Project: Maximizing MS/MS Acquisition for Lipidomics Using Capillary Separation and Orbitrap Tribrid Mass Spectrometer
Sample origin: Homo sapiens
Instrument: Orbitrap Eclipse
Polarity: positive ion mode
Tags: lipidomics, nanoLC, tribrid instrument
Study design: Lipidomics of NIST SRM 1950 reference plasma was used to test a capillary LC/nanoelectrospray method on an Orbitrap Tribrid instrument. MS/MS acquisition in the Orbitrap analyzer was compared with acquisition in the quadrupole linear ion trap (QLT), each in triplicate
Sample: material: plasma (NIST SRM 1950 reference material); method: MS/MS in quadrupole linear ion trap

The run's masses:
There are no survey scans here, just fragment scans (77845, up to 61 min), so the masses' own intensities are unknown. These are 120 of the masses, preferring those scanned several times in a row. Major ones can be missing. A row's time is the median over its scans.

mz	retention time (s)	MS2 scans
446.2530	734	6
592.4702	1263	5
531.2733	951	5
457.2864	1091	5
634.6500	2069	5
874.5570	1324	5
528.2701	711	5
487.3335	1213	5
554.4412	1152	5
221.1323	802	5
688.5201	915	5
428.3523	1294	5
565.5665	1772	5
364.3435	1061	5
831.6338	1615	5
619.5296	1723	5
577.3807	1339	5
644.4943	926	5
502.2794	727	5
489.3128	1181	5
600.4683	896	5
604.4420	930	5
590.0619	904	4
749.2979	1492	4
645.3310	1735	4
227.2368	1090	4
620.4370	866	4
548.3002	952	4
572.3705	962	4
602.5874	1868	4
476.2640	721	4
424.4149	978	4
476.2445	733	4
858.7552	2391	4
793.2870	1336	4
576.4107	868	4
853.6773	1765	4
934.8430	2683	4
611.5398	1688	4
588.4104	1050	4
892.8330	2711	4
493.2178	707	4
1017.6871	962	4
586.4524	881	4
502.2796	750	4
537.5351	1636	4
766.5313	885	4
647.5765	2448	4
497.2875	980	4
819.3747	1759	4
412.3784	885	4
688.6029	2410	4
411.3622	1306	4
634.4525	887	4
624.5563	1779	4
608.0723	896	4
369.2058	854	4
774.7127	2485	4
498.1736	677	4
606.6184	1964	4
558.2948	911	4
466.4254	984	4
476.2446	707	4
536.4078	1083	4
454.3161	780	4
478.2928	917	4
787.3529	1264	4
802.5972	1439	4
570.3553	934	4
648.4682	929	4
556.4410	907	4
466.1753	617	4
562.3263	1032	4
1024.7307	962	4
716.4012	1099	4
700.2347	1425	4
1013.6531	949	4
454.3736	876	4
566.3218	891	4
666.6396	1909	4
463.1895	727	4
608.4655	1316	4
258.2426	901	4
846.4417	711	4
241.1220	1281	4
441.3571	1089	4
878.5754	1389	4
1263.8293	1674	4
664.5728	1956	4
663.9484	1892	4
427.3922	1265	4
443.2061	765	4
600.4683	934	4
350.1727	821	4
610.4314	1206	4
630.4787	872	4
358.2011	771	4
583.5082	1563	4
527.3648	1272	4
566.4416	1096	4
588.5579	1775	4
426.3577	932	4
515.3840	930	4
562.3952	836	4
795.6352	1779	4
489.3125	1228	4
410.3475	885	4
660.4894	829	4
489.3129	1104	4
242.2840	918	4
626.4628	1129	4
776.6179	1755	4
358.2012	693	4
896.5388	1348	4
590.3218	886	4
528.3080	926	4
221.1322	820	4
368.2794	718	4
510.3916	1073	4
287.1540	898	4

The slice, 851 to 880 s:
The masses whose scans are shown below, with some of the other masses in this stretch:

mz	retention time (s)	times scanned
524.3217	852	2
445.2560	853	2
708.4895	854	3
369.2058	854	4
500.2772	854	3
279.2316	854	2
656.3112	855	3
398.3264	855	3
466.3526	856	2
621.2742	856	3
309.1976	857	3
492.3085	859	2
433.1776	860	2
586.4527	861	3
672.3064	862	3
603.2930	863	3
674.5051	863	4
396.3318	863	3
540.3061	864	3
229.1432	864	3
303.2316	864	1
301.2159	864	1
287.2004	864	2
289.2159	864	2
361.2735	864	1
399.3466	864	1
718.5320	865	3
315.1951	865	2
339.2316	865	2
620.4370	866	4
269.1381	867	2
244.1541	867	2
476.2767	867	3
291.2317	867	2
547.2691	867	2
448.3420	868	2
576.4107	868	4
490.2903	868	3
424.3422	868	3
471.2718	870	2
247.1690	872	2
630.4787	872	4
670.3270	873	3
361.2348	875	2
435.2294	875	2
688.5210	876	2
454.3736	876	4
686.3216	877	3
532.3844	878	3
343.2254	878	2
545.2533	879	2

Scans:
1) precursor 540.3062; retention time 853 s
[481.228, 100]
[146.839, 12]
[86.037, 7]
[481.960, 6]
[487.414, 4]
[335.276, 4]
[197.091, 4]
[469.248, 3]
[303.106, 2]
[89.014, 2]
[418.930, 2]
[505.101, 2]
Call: Composition C26H48NNaO7P+; not identified further. This ion alone may not settle the call.

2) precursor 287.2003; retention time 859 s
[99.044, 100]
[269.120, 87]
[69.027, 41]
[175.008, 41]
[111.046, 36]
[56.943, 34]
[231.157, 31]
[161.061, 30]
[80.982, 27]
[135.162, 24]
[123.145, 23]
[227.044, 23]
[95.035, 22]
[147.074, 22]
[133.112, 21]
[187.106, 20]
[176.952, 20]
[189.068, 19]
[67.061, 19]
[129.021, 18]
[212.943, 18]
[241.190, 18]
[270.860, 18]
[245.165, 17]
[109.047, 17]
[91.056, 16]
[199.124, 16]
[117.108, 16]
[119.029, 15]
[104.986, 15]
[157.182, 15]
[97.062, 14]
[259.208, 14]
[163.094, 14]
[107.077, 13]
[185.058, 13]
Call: Ion formula probably C19H27O2+. Some main peaks are unassigned, so the spectrum may be mixed.

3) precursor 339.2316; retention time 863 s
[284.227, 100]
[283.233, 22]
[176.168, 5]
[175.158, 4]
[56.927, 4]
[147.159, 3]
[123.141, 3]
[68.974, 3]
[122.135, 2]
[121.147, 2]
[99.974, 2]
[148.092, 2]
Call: Ion formula probably C23H31O2+. This scan alone may not settle the call. Some main peaks are unassigned, so the spectrum may be mixed.

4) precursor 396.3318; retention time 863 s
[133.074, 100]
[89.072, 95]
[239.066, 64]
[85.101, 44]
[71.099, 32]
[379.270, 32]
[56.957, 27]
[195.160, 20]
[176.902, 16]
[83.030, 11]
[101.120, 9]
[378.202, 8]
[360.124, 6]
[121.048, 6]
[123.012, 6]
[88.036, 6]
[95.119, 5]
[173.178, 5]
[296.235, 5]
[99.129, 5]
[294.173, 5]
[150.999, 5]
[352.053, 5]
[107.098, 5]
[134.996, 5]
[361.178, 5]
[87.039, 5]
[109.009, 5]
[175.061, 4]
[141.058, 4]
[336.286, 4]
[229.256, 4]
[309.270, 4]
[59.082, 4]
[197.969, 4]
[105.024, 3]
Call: Ion formula probably C20H46NO6+. This scan alone may not settle the call.

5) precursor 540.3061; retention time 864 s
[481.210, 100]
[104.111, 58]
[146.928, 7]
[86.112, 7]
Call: Composition C26H48NNaO7P+; not identified further. This scan alone may not settle the call. Some main peaks are unassigned, so the spectrum may be mixed.

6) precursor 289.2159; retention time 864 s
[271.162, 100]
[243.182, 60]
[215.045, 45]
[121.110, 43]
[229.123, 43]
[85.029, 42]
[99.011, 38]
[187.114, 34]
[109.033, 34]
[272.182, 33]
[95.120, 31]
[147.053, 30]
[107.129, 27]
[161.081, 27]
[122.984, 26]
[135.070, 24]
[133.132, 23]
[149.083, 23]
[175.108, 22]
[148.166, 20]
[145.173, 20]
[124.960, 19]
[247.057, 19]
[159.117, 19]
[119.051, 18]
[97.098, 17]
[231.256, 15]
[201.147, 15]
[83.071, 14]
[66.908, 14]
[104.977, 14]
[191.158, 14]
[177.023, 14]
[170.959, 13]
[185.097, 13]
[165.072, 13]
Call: Ion formula probably C19H29O2+. This spectrum alone may not be enough to confirm it. Some main peaks are unassigned, so the spectrum may be mixed.

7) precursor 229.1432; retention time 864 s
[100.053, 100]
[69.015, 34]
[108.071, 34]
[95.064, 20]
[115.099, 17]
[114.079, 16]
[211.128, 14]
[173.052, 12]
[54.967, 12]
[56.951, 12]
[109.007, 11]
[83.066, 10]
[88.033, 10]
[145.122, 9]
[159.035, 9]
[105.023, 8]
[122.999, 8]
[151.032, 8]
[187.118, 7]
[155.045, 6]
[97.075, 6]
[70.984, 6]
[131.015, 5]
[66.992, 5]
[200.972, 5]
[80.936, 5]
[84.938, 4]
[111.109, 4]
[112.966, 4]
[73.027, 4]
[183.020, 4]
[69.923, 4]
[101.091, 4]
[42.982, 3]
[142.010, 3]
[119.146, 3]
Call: No confident match or formula.

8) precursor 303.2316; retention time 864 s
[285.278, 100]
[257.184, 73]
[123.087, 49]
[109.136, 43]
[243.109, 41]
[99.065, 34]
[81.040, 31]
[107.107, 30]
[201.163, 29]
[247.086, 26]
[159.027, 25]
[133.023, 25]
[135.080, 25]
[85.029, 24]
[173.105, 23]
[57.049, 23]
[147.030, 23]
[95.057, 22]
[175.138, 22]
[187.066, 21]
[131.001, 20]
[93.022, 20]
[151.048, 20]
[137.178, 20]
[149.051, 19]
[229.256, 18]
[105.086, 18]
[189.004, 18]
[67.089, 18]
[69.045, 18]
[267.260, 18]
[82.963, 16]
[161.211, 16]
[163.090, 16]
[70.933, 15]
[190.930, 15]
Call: Ion formula probably C20H31O2+.

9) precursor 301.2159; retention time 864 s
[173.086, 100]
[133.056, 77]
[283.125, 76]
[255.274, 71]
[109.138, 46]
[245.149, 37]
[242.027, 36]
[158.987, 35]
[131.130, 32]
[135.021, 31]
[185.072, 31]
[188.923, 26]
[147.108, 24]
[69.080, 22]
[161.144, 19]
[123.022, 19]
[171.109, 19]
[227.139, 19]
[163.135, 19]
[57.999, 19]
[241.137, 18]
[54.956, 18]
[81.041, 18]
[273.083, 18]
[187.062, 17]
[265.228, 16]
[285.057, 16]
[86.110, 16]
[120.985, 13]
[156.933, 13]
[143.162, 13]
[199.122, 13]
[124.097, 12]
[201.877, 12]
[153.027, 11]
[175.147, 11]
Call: Unassigned.

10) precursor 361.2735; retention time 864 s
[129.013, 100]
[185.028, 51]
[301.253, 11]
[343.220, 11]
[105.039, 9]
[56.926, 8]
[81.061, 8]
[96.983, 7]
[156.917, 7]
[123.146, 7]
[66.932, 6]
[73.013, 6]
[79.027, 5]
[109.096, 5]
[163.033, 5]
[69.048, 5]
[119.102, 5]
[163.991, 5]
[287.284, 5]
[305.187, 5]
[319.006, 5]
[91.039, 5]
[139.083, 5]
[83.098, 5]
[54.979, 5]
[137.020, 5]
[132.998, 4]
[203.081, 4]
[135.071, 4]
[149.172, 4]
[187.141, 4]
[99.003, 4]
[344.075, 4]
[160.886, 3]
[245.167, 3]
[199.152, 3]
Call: Ion formula probably C23H37O3+. Some main peaks are unassigned, so the spectrum may be mixed.

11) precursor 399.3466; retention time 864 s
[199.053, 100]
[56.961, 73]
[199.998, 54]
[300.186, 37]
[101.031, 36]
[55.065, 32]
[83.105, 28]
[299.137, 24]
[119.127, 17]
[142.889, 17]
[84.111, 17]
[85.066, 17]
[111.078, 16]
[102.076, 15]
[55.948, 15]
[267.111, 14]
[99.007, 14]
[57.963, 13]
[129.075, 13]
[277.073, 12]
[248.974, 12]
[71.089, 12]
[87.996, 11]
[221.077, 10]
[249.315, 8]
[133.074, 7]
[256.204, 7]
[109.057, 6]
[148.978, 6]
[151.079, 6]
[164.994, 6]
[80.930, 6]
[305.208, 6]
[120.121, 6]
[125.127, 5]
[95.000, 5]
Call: Ion formula probably C24H47O4+. Some main peaks are unassigned, so the spectrum may be mixed.

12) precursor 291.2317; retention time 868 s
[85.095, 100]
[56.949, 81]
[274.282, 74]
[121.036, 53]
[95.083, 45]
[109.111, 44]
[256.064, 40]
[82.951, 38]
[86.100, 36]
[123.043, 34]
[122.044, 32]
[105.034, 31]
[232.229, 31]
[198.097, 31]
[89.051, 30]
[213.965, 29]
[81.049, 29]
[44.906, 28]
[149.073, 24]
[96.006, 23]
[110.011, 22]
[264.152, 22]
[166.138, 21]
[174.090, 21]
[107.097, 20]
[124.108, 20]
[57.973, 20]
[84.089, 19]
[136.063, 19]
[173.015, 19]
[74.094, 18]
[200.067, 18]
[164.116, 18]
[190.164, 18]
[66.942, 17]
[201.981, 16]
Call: Ion formula probably C19H31O2+. Some main peaks are unassigned, so the spectrum may be mixed.

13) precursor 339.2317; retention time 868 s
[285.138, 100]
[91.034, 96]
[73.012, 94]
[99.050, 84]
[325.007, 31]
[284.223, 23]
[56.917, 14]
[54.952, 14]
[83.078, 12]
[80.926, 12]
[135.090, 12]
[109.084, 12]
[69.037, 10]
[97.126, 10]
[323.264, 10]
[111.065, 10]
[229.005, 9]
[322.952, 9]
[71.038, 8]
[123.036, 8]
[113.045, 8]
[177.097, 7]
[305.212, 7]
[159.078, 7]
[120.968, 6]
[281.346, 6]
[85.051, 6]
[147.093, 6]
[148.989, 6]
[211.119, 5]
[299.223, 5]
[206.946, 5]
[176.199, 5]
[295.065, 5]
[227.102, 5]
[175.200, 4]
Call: Ion formula probably C23H31O2+. This scan alone may not settle the call. Some main peaks are unassigned, so the spectrum may be mixed.

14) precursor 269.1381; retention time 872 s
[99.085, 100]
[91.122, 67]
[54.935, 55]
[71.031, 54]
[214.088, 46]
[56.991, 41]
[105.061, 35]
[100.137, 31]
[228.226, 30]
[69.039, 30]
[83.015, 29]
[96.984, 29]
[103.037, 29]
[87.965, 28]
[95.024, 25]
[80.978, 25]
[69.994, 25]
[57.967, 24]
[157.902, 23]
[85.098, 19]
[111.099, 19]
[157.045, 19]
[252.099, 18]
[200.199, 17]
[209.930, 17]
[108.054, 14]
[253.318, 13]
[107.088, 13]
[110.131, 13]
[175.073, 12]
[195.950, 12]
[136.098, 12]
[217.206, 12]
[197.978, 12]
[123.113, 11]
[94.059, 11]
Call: No annotation.

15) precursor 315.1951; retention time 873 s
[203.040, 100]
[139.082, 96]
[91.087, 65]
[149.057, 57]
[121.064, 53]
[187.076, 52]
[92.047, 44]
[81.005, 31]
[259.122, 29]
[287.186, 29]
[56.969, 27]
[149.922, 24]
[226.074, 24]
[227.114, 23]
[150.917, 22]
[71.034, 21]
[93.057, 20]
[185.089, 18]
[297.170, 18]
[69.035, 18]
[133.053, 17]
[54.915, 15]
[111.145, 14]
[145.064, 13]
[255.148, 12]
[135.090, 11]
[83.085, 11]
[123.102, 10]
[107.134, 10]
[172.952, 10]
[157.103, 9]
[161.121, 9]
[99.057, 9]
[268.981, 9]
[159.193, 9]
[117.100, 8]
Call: Unknown.

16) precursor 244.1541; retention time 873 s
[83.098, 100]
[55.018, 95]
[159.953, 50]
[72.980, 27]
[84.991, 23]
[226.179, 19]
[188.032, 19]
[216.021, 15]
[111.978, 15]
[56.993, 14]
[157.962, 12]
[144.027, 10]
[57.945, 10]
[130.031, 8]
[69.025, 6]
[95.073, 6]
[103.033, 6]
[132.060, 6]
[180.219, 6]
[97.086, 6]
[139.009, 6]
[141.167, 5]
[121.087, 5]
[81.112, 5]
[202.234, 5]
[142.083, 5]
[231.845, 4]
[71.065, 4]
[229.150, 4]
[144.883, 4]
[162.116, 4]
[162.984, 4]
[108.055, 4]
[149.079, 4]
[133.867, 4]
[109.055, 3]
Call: Ion formula probably C12H22NO4+. Some main peaks are unassigned, so the spectrum may be mixed.

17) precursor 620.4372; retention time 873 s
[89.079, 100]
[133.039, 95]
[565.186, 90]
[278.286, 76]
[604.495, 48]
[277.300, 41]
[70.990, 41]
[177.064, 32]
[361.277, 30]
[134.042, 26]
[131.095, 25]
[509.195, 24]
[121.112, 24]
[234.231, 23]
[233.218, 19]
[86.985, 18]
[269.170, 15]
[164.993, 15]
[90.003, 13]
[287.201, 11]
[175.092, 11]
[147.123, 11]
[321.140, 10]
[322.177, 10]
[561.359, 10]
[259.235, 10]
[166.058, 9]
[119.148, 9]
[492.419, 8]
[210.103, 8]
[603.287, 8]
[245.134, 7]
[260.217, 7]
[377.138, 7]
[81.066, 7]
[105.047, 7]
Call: Composition C32H62NO10+; not identified further. This scan alone may not settle the call. Some main peaks are unassigned, so the spectrum may be mixed.

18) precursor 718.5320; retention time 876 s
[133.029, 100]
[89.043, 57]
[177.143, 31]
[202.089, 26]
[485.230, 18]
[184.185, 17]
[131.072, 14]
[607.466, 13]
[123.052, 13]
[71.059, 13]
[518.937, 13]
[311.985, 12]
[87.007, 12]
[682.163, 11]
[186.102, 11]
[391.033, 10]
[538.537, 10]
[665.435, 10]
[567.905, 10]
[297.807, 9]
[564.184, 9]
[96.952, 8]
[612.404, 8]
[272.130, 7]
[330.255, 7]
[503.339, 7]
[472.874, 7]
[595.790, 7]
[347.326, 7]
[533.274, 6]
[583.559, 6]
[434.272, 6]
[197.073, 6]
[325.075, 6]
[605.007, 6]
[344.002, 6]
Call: Not annotated.

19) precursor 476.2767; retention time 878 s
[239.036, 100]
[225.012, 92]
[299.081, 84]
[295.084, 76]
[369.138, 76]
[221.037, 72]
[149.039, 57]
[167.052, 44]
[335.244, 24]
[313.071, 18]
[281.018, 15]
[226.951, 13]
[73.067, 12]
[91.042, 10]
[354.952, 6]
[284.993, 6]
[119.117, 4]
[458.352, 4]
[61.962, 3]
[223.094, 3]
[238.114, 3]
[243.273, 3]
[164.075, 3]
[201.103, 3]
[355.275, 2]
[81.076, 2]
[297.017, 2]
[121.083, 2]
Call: Reads as siloxane background ion. This scan alone may not settle the call.

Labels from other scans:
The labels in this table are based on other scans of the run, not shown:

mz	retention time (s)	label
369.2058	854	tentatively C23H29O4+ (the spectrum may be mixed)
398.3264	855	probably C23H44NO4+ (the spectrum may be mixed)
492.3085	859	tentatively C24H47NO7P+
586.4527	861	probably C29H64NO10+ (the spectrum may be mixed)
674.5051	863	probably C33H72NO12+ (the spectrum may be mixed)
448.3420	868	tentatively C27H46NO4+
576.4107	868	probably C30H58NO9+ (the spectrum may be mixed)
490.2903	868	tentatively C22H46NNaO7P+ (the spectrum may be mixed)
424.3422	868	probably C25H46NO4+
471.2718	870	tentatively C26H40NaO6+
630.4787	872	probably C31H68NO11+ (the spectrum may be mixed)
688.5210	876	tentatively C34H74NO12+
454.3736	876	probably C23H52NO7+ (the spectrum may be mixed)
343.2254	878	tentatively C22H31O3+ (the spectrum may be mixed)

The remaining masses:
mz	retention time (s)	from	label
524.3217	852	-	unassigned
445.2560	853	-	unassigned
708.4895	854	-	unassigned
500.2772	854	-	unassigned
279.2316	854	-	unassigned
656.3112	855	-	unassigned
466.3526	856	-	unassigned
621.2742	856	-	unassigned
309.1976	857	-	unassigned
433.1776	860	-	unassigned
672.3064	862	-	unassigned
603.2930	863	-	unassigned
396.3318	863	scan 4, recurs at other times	tentatively C20H46NO6+ (perhaps background, or a peak's tail)
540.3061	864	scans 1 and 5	probably C26H48NNaO7P+
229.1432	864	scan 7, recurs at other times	unassigned (perhaps background, or a peak's tail)
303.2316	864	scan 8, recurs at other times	tentatively C20H31O2+ (perhaps background, or a peak's tail)
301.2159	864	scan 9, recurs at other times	unassigned (perhaps background, or a peak's tail)
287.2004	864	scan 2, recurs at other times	tentatively C19H27O2+ (the spectrum may be mixed) (perhaps background, or a peak's tail)
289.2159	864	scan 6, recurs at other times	tentatively C19H29O2+ (the spectrum may be mixed) (perhaps background, or a peak's tail)
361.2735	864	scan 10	tentatively C23H37O3+ (the spectrum may be mixed)
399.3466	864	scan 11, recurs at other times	tentatively C24H47O4+ (the spectrum may be mixed) (perhaps background, or a peak's tail)
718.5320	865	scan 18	unassigned
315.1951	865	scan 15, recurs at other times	unassigned (perhaps background, or a peak's tail)
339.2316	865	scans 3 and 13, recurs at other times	tentatively C23H31O2+ (the spectrum may be mixed) (perhaps background, or a peak's tail)
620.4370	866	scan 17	probably C32H62NO10+ (the spectrum may be mixed)
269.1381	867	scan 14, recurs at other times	unassigned (perhaps background, or a peak's tail)
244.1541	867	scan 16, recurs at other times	tentatively C12H22NO4+ (the spectrum may be mixed) (perhaps background, or a peak's tail)
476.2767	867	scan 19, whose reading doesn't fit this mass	unassigned
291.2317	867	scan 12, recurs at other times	tentatively C19H31O2+ (the spectrum may be mixed) (perhaps background, or a peak's tail)
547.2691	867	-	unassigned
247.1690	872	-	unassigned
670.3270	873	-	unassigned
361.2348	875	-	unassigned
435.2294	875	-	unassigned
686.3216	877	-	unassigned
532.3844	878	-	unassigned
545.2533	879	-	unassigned